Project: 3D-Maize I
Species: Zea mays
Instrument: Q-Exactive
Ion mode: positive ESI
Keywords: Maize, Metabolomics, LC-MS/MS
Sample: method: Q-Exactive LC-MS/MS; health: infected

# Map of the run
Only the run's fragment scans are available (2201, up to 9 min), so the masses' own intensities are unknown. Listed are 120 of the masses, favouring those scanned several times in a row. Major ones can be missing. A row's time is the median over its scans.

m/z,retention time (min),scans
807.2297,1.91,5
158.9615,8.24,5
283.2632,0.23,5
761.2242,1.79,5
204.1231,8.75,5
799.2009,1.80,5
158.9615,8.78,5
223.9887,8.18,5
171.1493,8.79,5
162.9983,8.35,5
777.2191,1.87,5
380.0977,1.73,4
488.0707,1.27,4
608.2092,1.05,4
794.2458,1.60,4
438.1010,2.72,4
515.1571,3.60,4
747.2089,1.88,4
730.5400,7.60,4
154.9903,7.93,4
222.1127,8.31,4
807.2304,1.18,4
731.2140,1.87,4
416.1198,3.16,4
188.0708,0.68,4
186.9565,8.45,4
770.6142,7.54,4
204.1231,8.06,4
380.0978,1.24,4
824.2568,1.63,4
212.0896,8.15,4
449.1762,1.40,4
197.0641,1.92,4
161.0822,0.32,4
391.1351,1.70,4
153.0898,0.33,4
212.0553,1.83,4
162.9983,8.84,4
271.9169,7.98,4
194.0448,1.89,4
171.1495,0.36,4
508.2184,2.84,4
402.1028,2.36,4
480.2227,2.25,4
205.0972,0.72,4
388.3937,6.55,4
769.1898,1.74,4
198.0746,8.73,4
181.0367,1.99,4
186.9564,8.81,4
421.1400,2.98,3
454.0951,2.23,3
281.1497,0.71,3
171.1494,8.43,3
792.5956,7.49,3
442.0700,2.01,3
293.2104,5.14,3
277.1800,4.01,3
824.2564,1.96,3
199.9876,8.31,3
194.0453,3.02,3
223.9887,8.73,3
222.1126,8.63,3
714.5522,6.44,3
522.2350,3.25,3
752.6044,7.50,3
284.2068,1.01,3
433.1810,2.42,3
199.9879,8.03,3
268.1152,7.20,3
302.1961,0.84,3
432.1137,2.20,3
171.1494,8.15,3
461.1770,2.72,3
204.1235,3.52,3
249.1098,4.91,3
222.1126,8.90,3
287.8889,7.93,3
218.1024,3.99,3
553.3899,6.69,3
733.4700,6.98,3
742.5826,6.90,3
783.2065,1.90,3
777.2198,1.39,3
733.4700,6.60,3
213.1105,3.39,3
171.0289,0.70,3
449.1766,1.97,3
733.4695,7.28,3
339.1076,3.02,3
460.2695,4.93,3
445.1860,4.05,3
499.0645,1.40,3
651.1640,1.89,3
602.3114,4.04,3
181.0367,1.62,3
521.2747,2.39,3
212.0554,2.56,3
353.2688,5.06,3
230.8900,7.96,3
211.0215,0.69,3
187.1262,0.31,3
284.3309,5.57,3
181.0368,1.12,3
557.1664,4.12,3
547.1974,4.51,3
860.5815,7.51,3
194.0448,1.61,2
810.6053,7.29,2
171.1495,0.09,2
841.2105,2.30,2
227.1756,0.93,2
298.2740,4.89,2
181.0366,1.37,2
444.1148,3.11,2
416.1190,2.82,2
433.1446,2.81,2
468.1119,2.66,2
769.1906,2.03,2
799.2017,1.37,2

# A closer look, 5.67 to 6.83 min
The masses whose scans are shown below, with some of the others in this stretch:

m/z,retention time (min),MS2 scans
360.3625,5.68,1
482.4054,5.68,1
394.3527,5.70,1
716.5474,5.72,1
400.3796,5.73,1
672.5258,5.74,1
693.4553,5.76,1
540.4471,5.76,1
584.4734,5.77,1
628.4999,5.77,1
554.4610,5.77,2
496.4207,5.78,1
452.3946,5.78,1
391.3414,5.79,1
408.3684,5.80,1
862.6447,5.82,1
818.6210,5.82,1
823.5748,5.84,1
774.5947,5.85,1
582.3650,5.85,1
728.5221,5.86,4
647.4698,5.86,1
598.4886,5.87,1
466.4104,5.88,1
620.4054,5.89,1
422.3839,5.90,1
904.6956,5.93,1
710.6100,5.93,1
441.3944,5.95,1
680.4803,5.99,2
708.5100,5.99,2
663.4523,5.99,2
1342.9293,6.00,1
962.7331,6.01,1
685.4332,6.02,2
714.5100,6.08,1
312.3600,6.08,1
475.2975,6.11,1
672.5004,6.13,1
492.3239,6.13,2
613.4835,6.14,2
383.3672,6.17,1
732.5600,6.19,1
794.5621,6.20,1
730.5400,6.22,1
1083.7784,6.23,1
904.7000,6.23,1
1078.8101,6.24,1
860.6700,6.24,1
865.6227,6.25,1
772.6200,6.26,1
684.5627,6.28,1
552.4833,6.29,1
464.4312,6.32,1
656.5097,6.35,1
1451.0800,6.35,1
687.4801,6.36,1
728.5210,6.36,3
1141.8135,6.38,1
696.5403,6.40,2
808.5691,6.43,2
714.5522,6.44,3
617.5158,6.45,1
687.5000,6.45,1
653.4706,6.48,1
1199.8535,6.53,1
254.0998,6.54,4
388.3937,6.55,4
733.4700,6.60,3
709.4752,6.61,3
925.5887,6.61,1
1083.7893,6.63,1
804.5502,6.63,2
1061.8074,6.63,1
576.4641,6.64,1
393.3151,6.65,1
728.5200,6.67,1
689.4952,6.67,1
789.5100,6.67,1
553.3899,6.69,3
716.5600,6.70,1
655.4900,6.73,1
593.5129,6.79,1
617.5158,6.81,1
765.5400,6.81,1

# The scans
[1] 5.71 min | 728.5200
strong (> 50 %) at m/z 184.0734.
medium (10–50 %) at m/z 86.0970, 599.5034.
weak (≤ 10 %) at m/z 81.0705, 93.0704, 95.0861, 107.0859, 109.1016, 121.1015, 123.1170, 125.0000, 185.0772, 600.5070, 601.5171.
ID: [M+H]+ of PC 32:3, C40H74NO8P (rule-based lipid annotation). Only the total of carbons and double bonds is known.
Peak formulas, by exact mass: 599.5034 C39H67O4+ | 184.0734 C5H15NO4P+ | 125.0000 C2H6O4P+ | 95.0861 C7H11+ | 86.0970 C5H12N+ | 81.0705 C6H9+

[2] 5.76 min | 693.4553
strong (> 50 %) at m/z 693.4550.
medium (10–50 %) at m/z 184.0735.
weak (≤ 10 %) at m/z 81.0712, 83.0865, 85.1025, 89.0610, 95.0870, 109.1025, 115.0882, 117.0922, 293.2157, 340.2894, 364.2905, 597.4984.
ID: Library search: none. Formula: undetermined. Small ions: 117.0922 C6H13O2+, 83.0865 C6H11+.

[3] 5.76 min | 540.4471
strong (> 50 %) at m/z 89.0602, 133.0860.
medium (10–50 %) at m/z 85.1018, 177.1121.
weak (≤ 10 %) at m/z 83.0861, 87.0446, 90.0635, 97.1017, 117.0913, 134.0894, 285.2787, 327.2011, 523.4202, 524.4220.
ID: [M+NH4]+ of C28H58O8; a weak lead is CCCCCCCCCCCCCCOCCOCCOCCOCCOCCOCCOCCO or something close to it. Class: Organooxygen compounds.
Peak formulas, by exact mass: 523.4202 C28H59O8+ (NH3 lost) | 327.2011 C14H31O8+ | 285.2787 C18H37O2+ | 117.0913 C6H13O2+ | 97.1017 C7H13+ | 85.1018 C6H13+

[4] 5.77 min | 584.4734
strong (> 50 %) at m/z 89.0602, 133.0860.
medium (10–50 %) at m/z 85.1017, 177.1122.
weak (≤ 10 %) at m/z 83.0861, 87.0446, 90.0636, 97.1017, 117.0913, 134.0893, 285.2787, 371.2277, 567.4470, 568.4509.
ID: [M+NH4]+ of C30H62O9; a weak lead is CCCCCCCCCCCCCCOCCOCCOCCOCCOCCOCCOCCOCCO or something close to it. Class: Organooxygen compounds.
Peak formulas, by exact mass: 567.4470 C30H63O9+ (NH3 lost) | 371.2277 C16H35O9+ | 285.2787 C18H37O2+ | 177.1122 C8H17O4+ | 133.0860 C6H13O3+ | 117.0913 C6H13O2+ | 97.1017 C7H13+ | 89.0602 C4H9O2+ | 87.0446 C4H7O2+ | 85.1017 C6H13+

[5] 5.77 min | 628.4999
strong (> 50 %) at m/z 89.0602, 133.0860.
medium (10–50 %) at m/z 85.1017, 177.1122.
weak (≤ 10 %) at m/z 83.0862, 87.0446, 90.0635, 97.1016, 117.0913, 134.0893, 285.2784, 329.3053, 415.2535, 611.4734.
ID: [M+NH4]+ of C32H66O10; a weak lead is CCCCCCCCCCCCCCOCCOCCOCCOCCOCCOCCOCCOCCOCCO or something close to it. Class: Organooxygen compounds.
Peak formulas, by exact mass: 611.4734 C32H67O10+ (NH3 lost) | 285.2784 C18H37O2+ | 177.1122 C8H17O4+ | 133.0860 C6H13O3+ | 117.0913 C6H13O2+ | 97.1016 C7H13+ | 89.0602 C4H9O2+ | 87.0446 C4H7O2+ | 85.1017 C6H13+

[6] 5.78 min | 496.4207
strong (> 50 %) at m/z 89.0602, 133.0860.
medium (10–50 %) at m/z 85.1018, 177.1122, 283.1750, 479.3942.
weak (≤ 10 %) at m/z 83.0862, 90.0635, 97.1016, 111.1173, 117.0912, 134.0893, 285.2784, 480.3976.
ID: [M+NH4]+ of C26H54O7; a weak lead is 3,6,9,12,15,18-Hexaoxadotriacontan-1-ol, CCCCCCCCCCCCCCOCCOCCOCCOCCOCCOCCO or something close to it. Class: Organooxygen compounds.
Peak formulas, by exact mass: 479.3942 C26H55O7+ (NH3 lost) | 283.1750 C12H27O7+ | 97.1016 C7H13+ | 85.1018 C6H13+

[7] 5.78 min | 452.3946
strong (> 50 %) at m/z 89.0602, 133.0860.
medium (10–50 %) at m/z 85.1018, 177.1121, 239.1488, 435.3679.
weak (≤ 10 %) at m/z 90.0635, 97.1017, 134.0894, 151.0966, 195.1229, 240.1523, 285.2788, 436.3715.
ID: [M+NH4]+ of C24H50O6; a weak lead is CCCCCCCCCCCCCCOCCOCCOCCOCCOCCO or something close to it. Class: Organooxygen compounds.
Peak formulas, by exact mass: 435.3679 C24H51O6+ (NH3 lost) | 239.1488 C10H23O6+ | 151.0966 C6H15O4+ | 97.1017 C7H13+ | 85.1018 C6H13+

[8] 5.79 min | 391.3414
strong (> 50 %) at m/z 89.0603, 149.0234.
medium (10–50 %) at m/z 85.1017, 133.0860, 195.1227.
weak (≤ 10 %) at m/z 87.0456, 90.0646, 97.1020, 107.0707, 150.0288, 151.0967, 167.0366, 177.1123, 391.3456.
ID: Likely 2-[2-[2-(2-tetradecoxyethoxy)ethoxy]ethoxy]ethanol, CCCCCCCCCCCCCCOCCOCCOCCOCCO or a close isomer (C22H46O5, [M+H]+). Class: Organooxygen compounds.
Peak formulas, by exact mass: 391.3456 C22H47O5+ (precursor) | 195.1227 C8H19O5+ (C14H28 lost) | 151.0967 C6H15O4+ | 107.0707 C4H11O3+ | 97.1020 C7H13+ | 85.1017 C6H13+

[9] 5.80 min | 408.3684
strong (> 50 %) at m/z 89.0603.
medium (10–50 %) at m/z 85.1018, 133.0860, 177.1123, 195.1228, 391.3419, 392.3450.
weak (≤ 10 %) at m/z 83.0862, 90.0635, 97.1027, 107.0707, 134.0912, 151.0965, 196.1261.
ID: Appears at about the same time as scan 8, and the two masses fit one molecule, C22H46O5, as [M+H]+ there and [M+NH4]+ here. [M+NH4]+ of C22H46O5; a weak lead is 2-[2-[2-(2-tetradecoxyethoxy)ethoxy]ethoxy]ethanol, CCCCCCCCCCCCCCOCCOCCOCCOCCO or something close to it. Class: Organooxygen compounds.
Peak formulas, by exact mass: 391.3419 C22H47O5+ (NH3 lost) | 195.1228 C8H19O5+ | 151.0965 C6H15O4+ | 107.0707 C4H11O3+ | 85.1018 C6H13+

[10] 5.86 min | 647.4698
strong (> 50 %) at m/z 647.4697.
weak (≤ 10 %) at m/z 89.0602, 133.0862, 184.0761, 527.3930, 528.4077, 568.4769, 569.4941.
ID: C33H68NaO10+; most likely C33H68O10 as [M+Na]+. No structure assigned. Class: Organooxygen compounds. This ion alone may not settle the call.
Peak formulas, by exact mass: 647.4697 C33H68NaO10+ (precursor) | 133.0862 C6H13O3+ | 89.0602 C4H9O2+

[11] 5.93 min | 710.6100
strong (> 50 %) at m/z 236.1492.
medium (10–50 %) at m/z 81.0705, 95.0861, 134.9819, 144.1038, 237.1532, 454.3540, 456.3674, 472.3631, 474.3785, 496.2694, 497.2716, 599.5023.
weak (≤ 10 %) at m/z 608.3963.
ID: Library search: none. Formula: undetermined. Small ions: 95.0861 C7H11+, 81.0705 C6H9+.

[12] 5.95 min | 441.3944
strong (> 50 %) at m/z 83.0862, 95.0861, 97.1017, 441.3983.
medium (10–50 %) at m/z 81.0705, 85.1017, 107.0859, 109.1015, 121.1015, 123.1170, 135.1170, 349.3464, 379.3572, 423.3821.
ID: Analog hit: MG 18:1 | [M+H]+ | delta +84.0939 | +C6H12. (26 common, 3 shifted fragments) Formula C27H52O4, [M+H]+. Probably C6H12 more (longer chain); the site is not known. Treat the relationship as a lead only.
Peak formulas, by exact mass: 441.3983 C27H53O4+ (precursor) | 349.3464 C24H45O+ (C3H8O3 lost) | 135.1170 C10H15+ | 123.1170 C9H15+ | 121.1015 C9H13+ | 109.1015 C8H13+ | 107.0859 C8H11+ | 97.1017 C7H13+ | 95.0861 C7H11+ | 85.1017 C6H13+ | 83.0862 C6H11+ | 81.0705 C6H9+

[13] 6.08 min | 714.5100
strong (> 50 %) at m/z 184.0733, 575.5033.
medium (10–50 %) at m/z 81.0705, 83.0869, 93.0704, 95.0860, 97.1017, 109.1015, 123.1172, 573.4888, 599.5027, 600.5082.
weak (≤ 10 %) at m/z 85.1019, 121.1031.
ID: Ion formula C39H73NO8P+; adduct and structure open. Class: Glycerophospholipids.
Peak formulas, by exact mass: 575.5033 C37H67O4+ (C2H6NO4P lost) | 573.4888 C37H65O4+ (C2H8NO4P lost) | 184.0733 C5H15NO4P+ | 123.1172 C9H15+ | 109.1015 C8H13+ | 97.1017 C7H13+ | 95.0860 C7H11+ | 93.0704 C7H9+ | 85.1019 C6H13+ | 81.0705 C6H9+

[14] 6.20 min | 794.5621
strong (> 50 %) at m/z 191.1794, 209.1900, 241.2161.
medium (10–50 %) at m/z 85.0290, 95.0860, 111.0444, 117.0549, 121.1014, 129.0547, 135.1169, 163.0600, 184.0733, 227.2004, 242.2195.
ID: C41H80NO13+; most likely C41H76O13 as [M+NH4]+. No structure assigned.
Peak formulas, by exact mass: 241.2161 C15H29O2+ | 227.2004 C14H27O2+ | 209.1900 C14H25O+ | 191.1794 C14H23+ | 163.0600 C6H11O5+ | 135.1169 C10H15+ | 129.0547 C6H9O3+ | 121.1014 C9H13+ | 117.0549 C5H9O3+ | 111.0444 C6H7O2+ | 95.0860 C7H11+ | 85.0290 C4H5O2+

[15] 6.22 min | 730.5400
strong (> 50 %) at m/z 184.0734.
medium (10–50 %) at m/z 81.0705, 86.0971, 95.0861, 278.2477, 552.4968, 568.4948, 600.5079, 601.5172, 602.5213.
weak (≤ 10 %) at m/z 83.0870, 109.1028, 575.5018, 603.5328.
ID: Fragments are those of a phosphatidylcholine. Mass fits PC 32:2, C40H76NO8P, as [M+H]+.
Peak formulas, by exact mass: 568.4948 C34H66NO5+ (C6H11O3P lost) | 278.2477 C18H32NO+ | 184.0734 C5H15NO4P+ | 95.0861 C7H11+ | 86.0971 C5H12N+ | 81.0705 C6H9+

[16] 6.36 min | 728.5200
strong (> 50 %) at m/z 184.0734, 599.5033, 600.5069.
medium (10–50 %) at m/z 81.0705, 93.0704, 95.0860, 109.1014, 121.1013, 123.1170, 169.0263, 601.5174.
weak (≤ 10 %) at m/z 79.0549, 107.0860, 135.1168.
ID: Tentative composition C40H75NO8P+.
Peak formulas, by exact mass: 599.5033 C39H67O4+ | 184.0734 C5H15NO4P+ | 169.0263 C4H10O5P+ | 135.1168 C10H15+ | 123.1170 C9H15+ | 121.1013 C9H13+ | 109.1014 C8H13+ | 107.0860 C8H11+ | 95.0860 C7H11+ | 93.0704 C7H9+ | 81.0705 C6H9+ | 79.0549 C6H7+

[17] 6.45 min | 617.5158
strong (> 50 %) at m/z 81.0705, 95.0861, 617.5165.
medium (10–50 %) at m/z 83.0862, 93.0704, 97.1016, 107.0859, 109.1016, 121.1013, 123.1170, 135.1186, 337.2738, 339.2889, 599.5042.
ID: Tentative composition C39H69O5+.
Peak formulas, by exact mass: 617.5165 C39H69O5+ (precursor) | 599.5042 C39H67O4+ (H2O lost) | 339.2889 C21H39O3+ | 337.2738 C21H37O3+ | 123.1170 C9H15+ | 121.1013 C9H13+ | 109.1016 C8H13+ | 107.0859 C8H11+ | 97.1016 C7H13+ | 95.0861 C7H11+ | 93.0704 C7H9+ | 83.0862 C6H11+ | 81.0705 C6H9+

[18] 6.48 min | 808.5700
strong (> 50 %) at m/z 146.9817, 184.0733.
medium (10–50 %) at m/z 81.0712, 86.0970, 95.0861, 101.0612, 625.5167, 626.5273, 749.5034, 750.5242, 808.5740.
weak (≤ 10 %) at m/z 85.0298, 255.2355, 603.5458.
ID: C42H83NO11P+; most likely C42H82NO11P as [M+H]+. No structure assigned. This scan alone may not settle the call.
Possible structures (probability): 28% CCCCCCCCCCCCCCCC(=O)OCC(COP(=O)([O-])OCC[N+](C)(C)C)OC(=O)CCCCCCCC1OOC(CCCCCCCC)O1 as [M+H]+ | 4% CCCCCCCCCCCCCCCC(=O)OCC(COP(=O)(O)OCC[N+](C)(C)C)OC(=O)CCCCCCCC1OOOC1CCCCCCCC as [M]+ | 68% something else
Peak formulas, by exact mass: 808.5740 C42H83NO11P+ (precursor) | 626.5273 C37H73NO4P+ (C5H10O7 lost) | 625.5167 C34H74O7P+ (C8H9NO4 lost) | 184.0733 C5H15NO4P+ | 95.0861 C7H11+ | 86.0970 C5H12N+

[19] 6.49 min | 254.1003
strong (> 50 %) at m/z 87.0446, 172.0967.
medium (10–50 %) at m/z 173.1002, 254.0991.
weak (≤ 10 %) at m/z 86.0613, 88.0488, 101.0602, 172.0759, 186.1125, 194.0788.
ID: [M+Na]+ of C10H17NO5; best candidate, uncertain: 2-[acetyl(2-acetyloxyethyl)amino]ethyl acetate, CC(=O)OCCN(CCOC(C)=O)C(C)=O. Class: Carboxylic acids and derivatives.
Possible structures for C10H17NO5 [M+Na]+ (probability): 65% 2-[acetyl(2-acetyloxyethyl)amino]ethyl acetate, CC(=O)OCCN(CCOC(C)=O)C(C)=O | 35% something else
Peak formulas, by exact mass: 254.0991 C10H17NNaO5+ (precursor) | 194.0788 C8H13NNaO3+ (C2H4O2 lost) | 186.1125 C9H16NO3+ (CHNaO2 lost) | 172.0967 C8H14NO3+ (C2H3NaO2 lost) | 87.0446 C4H7O2+ (C6H10NNaO3 lost)

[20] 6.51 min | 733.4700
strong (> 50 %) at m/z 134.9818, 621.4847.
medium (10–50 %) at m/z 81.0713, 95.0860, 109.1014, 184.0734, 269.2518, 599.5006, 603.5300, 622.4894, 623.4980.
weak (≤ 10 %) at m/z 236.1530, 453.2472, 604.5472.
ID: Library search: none. Formula: undetermined. Small ions: 109.1014 C8H13+, 95.0860 C7H11+.

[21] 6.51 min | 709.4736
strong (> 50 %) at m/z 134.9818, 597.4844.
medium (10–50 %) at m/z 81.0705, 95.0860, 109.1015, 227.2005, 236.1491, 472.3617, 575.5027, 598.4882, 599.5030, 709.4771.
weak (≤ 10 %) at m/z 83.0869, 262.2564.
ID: CCCCCC=CCC=CCCCCCCCC(=O)OC(COC(=O)CCCCCCCCCCCCCCC)COP(=O)(O)OC or a close isomer (C38H71O8P, [M+Na]+). Class: Glycerophospholipids.
Peak formulas, by exact mass: 709.4771 C38H71NaO8P+ (precursor) | 599.5030 C37H68NaO4+ (CH3O4P lost) | 227.2005 C14H27O2+ | 134.9818 CH5NaO4P+ | 109.1015 C8H13+ | 95.0860 C7H11+ | 81.0705 C6H9+

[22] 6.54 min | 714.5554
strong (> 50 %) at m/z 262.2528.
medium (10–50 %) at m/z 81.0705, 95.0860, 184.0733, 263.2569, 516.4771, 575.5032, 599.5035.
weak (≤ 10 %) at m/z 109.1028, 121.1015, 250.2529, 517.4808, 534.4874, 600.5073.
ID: Tentatively the lipid HexCer 34:2;O3 (C40H75NO9, [M+H]+).
Peak formulas, by exact mass: 599.5035 C39H67O4+ | 575.5032 C37H67O4+ (C3H9NO5 lost) | 534.4874 C34H64NO3+ (C6H12O6 lost) | 516.4771 C34H62NO2+ (C6H14O7 lost) | 262.2528 C18H32N+ | 250.2529 C17H32N+ | 121.1015 C9H13+ | 95.0860 C7H11+ | 81.0705 C6H9+

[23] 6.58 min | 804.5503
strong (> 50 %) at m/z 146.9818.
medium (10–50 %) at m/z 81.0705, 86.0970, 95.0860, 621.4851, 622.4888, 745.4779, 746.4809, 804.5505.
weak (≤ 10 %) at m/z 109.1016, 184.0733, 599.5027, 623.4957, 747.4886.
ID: Tentatively the lipid PC 36:4 (C44H80NO8P, [M+Na]+).
Peak formulas, by exact mass: 804.5505 C44H80NNaO8P+ (precursor) | 745.4779 C41H71NaO8P+ (C3H9N lost) | 146.9818 C2H5NaO4P+ | 109.1016 C8H13+ | 95.0860 C7H11+ | 86.0970 C5H12N+ | 81.0705 C6H9+

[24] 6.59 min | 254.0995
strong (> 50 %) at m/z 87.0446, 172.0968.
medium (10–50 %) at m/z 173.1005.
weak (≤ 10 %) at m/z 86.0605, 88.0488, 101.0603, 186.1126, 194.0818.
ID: [M+Na]+ of C10H17NO5; best candidate, uncertain: 2-[acetyl(2-acetyloxyethyl)amino]ethyl acetate, CC(=O)OCCN(CCOC(C)=O)C(C)=O. Class: Carboxylic acids and derivatives.
Possible structures for C10H17NO5 [M+Na]+ (probability): 65% 2-[acetyl(2-acetyloxyethyl)amino]ethyl acetate, CC(=O)OCCN(CCOC(C)=O)C(C)=O | 35% something else
Peak formulas, by exact mass: 194.0818 C10H12NO3+ | 186.1126 C9H16NO3+ (CHNaO2 lost) | 172.0968 C8H14NO3+ (C2H3NaO2 lost) | 101.0603 C5H9O2+ (C5H8NNaO3 lost) | 87.0446 C4H7O2+ (C6H10NNaO3 lost)

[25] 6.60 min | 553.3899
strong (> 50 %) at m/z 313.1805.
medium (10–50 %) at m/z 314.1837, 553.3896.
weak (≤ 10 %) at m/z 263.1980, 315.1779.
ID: C30H58NaO5S+; most likely C30H58O5S as [M+Na]+. No structure assigned.
Possible structures for C30H58O5S [M+Na]+ (probability): 37% Didodecyl 3,3'-sulphinylbispropionate, CCCCCCCCCCCCOC(=O)CC[S+]([O-])CCC(=O)OCCCCCCCCCCCC | 63% something else
Peak formulas, by exact mass: 553.3896 C30H58NaO5S+ (precursor) | 313.1805 C15H30NaO3S+ | 263.1980 C15H28NaO2+

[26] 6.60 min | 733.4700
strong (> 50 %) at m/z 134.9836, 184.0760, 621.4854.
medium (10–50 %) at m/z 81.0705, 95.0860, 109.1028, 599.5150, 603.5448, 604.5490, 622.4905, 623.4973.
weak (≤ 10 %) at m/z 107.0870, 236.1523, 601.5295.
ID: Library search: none. Formula: undetermined. Small ions: 95.0860 C7H11+, 81.0705 C6H9+.

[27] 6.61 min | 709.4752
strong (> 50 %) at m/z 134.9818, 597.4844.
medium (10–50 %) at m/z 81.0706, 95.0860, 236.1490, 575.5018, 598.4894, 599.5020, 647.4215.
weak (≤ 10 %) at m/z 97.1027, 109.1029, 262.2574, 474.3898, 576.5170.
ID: Likely CCCCCC=CCC=CCCCCCCCC(=O)OC(COC(=O)CCCCCCCCCCCCCCC)COP(=O)(O)OC or a close isomer (C38H71O8P, [M+Na]+). Class: Glycerophospholipids. This scan alone may not settle the call.
Peak formulas, by exact mass: 599.5020 C37H68NaO4+ (CH3O4P lost) | 575.5018 C35H68NaO4+ (C3H3O4P lost) | 134.9818 CH5NaO4P+ | 95.0860 C7H11+ | 81.0706 C6H9+

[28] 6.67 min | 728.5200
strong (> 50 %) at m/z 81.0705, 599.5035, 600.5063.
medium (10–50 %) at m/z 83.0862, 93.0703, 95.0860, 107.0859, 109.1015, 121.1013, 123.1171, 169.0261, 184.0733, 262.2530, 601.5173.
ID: Tentative composition C40H75NO8P+.
Peak formulas, by exact mass: 599.5035 C39H67O4+ | 262.2530 C18H32N+ | 184.0733 C5H15NO4P+ | 169.0261 C4H10O5P+ | 123.1171 C9H15+ | 121.1013 C9H13+ | 109.1015 C8H13+ | 107.0859 C8H11+ | 95.0860 C7H11+ | 93.0703 C7H9+ | 83.0862 C6H11+ | 81.0705 C6H9+

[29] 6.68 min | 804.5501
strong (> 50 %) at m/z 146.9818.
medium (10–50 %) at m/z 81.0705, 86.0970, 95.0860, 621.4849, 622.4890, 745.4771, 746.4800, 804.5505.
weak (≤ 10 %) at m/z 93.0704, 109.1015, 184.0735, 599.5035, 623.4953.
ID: Tentatively the lipid PC 36:4 (C44H80NO8P, [M+Na]+).
Peak formulas, by exact mass: 804.5505 C44H80NNaO8P+ (precursor) | 745.4771 C41H71NaO8P+ (C3H9N lost) | 146.9818 C2H5NaO4P+ | 109.1015 C8H13+ | 95.0860 C7H11+ | 86.0970 C5H12N+ | 81.0705 C6H9+

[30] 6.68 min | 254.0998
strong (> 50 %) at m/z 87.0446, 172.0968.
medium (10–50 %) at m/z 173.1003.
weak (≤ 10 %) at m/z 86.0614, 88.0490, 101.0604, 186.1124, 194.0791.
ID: [M+Na]+ of C10H17NO5; best candidate, uncertain: 2-[acetyl(2-acetyloxyethyl)amino]ethyl acetate, CC(=O)OCCN(CCOC(C)=O)C(C)=O. Class: Carboxylic acids and derivatives.
Possible structures for C10H17NO5 [M+Na]+ (probability): 65% 2-[acetyl(2-acetyloxyethyl)amino]ethyl acetate, CC(=O)OCCN(CCOC(C)=O)C(C)=O | 35% something else
Peak formulas, by exact mass: 194.0791 C8H13NNaO3+ (C2H4O2 lost) | 186.1124 C9H16NO3+ (CHNaO2 lost) | 172.0968 C8H14NO3+ (C2H3NaO2 lost) | 87.0446 C4H7O2+ (C6H10NNaO3 lost)

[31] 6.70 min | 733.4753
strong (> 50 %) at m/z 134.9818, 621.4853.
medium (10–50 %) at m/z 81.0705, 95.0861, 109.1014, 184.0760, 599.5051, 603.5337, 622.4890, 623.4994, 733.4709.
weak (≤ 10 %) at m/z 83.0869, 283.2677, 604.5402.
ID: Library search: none. Formula: undetermined. Small ions: 109.1014 C8H13+, 95.0861 C7H11+, 81.0705 C6H9+.

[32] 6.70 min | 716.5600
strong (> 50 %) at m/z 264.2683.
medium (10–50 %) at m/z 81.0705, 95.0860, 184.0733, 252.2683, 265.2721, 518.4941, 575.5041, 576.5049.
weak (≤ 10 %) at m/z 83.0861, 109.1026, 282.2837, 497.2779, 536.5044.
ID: Tentative composition C40H79NO7P+. Class: Glycerophospholipids.
Peak formulas, by exact mass: 575.5041 C37H67O4+ | 536.5044 C34H66NO3+ (C6H13O4P lost) | 518.4941 C34H64NO2+ (C6H15O5P lost) | 264.2683 C18H34N+ | 252.2683 C17H34N+ | 184.0733 C5H15NO4P+ | 95.0860 C7H11+ | 83.0861 C6H11+ | 81.0705 C6H9+

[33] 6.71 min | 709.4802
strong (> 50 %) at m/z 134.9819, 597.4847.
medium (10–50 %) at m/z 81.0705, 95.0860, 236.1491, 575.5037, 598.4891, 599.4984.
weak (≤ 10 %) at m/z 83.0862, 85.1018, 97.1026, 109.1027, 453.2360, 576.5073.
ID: C38H71NaO8P+; most likely C38H71O8P as [M+Na]+. No structure assigned. Class: Glycerophospholipids.
Possible structures for C38H71O8P [M+Na]+ (probability): 21% CCCCCC=CCC=CCCCCCCCC(=O)OC(COC(=O)CCCCCCCCCCCCCCC)COP(=O)(O)OC | 4% CCCC=CCC=CCCCCCCCC(=O)OC(COC(=O)CCCCCCCCCCCCCCCCC)COP(=O)(O)OC | 3% CCCCCC=CCC=CCCCCCCCCCC(=O)OC(COC(=O)CCCCCCCCCCCCC)COP(=O)(O)OC | 3% CCCCCCC=CCC=CCCCCCCCC(=O)OC(COC(=O)CCCCCCCCCCCCCC)COP(=O)(O)OC | 69% something else
Peak formulas, by exact mass: 134.9819 CH5NaO4P+ | 95.0860 C7H11+ | 85.1018 C6H13+ | 83.0862 C6H11+ | 81.0705 C6H9+

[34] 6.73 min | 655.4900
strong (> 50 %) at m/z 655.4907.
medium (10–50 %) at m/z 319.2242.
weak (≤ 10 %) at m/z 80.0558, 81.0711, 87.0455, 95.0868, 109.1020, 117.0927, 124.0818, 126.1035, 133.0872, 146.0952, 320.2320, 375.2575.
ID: Tentative composition C39H68NaO6+.
Peak formulas, by exact mass: 655.4907 C39H68NaO6+ (precursor) | 319.2242 C18H32NaO3+ | 109.1020 C8H13+ | 81.0711 C6H9+

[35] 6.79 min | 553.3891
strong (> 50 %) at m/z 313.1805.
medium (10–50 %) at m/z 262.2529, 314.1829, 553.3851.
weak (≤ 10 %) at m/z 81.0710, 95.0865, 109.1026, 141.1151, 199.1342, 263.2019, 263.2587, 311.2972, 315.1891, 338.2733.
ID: Tentative composition C30H58NaO5S+.
Possible structures for C30H58O5S [M+Na]+ (probability): 37% Didodecyl 3,3'-sulphinylbispropionate, CCCCCCCCCCCCOC(=O)CC[S+]([O-])CCC(=O)OCCCCCCCCCCCC | 63% something else
Peak formulas, by exact mass: 553.3851 C30H58NaO5S+ (precursor) | 313.1805 C15H30NaO3S+ | 263.2019 C17H27O2+ | 95.0865 C7H11+

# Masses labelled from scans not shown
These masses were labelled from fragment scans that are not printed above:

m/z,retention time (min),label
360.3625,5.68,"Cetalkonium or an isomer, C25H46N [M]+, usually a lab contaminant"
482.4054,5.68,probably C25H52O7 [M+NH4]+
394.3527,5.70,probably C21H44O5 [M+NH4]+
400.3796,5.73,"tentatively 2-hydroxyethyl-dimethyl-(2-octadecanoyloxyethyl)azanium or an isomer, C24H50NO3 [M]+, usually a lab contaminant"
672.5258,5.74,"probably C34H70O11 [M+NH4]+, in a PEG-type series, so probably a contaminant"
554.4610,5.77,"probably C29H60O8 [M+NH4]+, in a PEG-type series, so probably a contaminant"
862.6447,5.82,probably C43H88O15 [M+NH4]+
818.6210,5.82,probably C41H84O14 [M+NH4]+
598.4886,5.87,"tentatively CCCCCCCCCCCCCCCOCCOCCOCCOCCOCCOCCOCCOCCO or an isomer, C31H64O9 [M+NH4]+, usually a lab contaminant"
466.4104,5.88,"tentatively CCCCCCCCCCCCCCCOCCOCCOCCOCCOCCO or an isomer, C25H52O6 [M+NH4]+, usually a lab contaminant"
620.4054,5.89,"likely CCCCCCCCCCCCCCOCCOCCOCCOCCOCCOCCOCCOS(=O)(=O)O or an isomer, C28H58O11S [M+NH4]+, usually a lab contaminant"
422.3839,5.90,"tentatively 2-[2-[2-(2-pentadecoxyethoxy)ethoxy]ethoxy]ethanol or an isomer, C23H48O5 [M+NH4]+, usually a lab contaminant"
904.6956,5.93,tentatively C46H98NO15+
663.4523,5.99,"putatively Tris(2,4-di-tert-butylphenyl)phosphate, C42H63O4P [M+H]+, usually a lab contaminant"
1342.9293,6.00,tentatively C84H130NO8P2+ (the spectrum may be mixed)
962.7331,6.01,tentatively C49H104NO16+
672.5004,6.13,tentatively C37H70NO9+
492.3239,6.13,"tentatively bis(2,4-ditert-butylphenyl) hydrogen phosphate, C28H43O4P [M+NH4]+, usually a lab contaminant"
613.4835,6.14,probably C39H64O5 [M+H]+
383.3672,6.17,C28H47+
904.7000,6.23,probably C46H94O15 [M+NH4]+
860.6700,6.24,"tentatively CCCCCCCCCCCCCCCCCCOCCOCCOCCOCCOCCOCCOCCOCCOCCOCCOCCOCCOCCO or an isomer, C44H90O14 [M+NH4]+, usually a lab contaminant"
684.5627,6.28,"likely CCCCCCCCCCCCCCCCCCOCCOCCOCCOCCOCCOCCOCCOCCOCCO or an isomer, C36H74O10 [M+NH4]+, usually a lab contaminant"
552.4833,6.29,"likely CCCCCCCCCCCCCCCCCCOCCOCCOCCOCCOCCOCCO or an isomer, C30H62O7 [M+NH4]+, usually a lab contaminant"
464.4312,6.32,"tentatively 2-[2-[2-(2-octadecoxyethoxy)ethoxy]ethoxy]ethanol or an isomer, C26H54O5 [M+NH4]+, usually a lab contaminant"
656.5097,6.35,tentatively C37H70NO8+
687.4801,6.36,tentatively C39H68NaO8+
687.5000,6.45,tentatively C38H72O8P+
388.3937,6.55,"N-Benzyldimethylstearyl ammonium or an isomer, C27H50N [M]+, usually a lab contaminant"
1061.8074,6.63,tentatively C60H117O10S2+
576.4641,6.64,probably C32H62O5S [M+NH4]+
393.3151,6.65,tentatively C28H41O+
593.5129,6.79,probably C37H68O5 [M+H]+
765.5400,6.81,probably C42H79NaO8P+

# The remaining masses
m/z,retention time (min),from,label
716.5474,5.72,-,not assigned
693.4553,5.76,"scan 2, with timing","probably [M+K]+ of the molecule that gives 672.5258 (C34H70O11), in a PEG-type series, so probably a contaminant"
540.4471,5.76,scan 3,"tentatively CCCCCCCCCCCCCCOCCOCCOCCOCCOCCOCCOCCO or an isomer, C28H58O8 [M+NH4]+, usually a lab contaminant"
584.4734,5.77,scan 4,"tentatively CCCCCCCCCCCCCCOCCOCCOCCOCCOCCOCCOCCOCCO or an isomer, C30H62O9 [M+NH4]+, usually a lab contaminant"
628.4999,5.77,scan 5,"tentatively CCCCCCCCCCCCCCOCCOCCOCCOCCOCCOCCOCCOCCOCCO or an isomer, C32H66O10 [M+NH4]+, usually a lab contaminant"
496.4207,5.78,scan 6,"tentatively 3,6,9,12,15,18-Hexaoxadotriacontan-1-ol or an isomer, C26H54O7 [M+NH4]+, usually a lab contaminant"
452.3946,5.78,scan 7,"tentatively CCCCCCCCCCCCCCOCCOCCOCCOCCOCCO or an isomer, C24H50O6 [M+NH4]+, usually a lab contaminant"
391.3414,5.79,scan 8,"likely 2-[2-[2-(2-tetradecoxyethoxy)ethoxy]ethoxy]ethanol or an isomer, C22H46O5 [M+H]+, usually a lab contaminant"
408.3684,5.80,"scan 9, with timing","probably [M+NH4]+ of the molecule that gives 391.3414 (C22H46O5), usually a lab contaminant"
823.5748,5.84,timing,probably [M+Na]+ of the molecule that gives 818.6210 (C41H84O14)
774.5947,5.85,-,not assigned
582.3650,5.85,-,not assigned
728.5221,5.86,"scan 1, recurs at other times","PC 32:3, C40H74NO8P [M+H]+ (perhaps background, or a peak's tail)"
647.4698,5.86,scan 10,probably C33H68O10 [M+Na]+
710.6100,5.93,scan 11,not assigned
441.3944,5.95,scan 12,probably C27H52O4 [M+H]+
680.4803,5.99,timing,"probably [M+NH4]+ of the molecule that gives 663.4523 (putatively Tris(2,4-di-tert-butylphenyl)phosphate), usually a lab contaminant"
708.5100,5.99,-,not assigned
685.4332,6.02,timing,"probably [M+Na]+ of the molecule that gives 663.4523 (putatively Tris(2,4-di-tert-butylphenyl)phosphate), usually a lab contaminant"
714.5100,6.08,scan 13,C39H73NO8P+
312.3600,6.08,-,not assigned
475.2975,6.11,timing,"probably [M+H]+ of the molecule that gives 492.3239 (C28H43O4P), usually a lab contaminant"
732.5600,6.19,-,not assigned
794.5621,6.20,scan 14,probably C41H76O13 [M+NH4]+
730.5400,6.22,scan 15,"PC 32:2, C40H76NO8P [M+H]+"
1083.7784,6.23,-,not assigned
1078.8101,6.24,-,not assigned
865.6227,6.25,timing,"probably [M+Na]+ of the molecule that gives 860.6700 (C44H90O14), usually a lab contaminant"
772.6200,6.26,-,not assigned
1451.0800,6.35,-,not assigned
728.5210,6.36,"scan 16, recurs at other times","tentatively C40H75NO8P+ (perhaps background, or a peak's tail)"
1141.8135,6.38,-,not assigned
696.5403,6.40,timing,probably [M+H-H2O]+ of the molecule that gives 714.5522 (tentatively HexCer 34:2;O3)
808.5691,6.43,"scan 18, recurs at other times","probably C42H82NO11P [M+H]+ (perhaps background, or a peak's tail)"
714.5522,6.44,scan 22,"tentatively HexCer 34:2;O3, C40H75NO9 [M+H]+"
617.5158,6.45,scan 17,tentatively C39H69O5+
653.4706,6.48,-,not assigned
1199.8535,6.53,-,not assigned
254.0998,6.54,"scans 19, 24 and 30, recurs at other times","tentatively 2-[acetyl(2-acetyloxyethyl)amino]ethyl acetate, C10H17NO5 [M+Na]+, usually a lab contaminant (perhaps background, or a peak's tail)"
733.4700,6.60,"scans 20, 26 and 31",not assigned
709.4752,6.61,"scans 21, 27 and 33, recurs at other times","CCCCCC=CCC=CCCCCCCCC(=O)OC(COC(=O)CCCCCCCCCCCCCCC)COP(=O)(O)OC or an isomer, C38H71O8P [M+Na]+ (perhaps background, or a peak's tail)"
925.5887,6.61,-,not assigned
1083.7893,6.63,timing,probably [2M+Na]+ of the molecule that gives 553.3899 (C30H58O5S)
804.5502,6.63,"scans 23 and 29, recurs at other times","tentatively PC 36:4, C44H80NO8P [M+Na]+ (perhaps background, or a peak's tail)"
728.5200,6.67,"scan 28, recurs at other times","tentatively C40H75NO8P+ (perhaps background, or a peak's tail)"
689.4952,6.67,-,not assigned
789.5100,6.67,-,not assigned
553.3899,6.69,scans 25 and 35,probably C30H58O5S [M+Na]+
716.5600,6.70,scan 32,tentatively C40H79NO7P+
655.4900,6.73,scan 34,tentatively C39H68NaO6+
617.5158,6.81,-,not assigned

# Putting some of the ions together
- At 5.74 min, 2 masses probably come from one molecule, C34H70O11, in a PEG-type series, so probably a contaminant: 672.5258 [M+NH4]+ and 693.4553 [M+K]+.
- At 5.79 min, 2 masses probably come from one molecule, likely 2-[2-[2-(2-tetradecoxyethoxy)ethoxy]ethoxy]ethanol or an isomer (C22H46O5), usually a lab contaminant: 391.3414 [M+H]+ and 408.3684 [M+NH4]+.
- At 5.82 min, 2 masses probably come from one molecule, C41H84O14: 818.6210 [M+NH4]+ and 823.5748 [M+Na]+.
- At 5.99 min, 3 masses probably come from one molecule, putatively Tris(2,4-di-tert-butylphenyl)phosphate (C42H63O4P), usually a lab contaminant: 663.4523 [M+H]+, 685.4332 [M+Na]+ and 680.4803 [M+NH4]+.
- At 6.13 min, 2 masses probably come from one molecule, tentatively bis(2,4-ditert-butylphenyl) hydrogen phosphate (C28H43O4P), usually a lab contaminant: 492.3239 [M+NH4]+ and 475.2975 [M+H]+.
- At 6.24 min, 2 masses probably come from one molecule, tentatively CCCCCCCCCCCCCCCCCCOCCOCCOCCOCCOCCOCCOCCOCCOCCOCCOCCOCCOCCO or an isomer (C44H90O14), usually a lab contaminant: 860.6700 [M+NH4]+ and 865.6227 [M+Na]+.
- At 6.44 min, 2 masses probably come from one molecule, tentatively HexCer 34:2;O3 (C40H75NO9): 714.5522 [M+H]+ and 696.5403 [M+H-H2O]+.
- At 6.69 min, 2 masses probably come from one molecule, C30H58O5S: 553.3899 [M+Na]+ and 1083.7893 [2M+Na]+.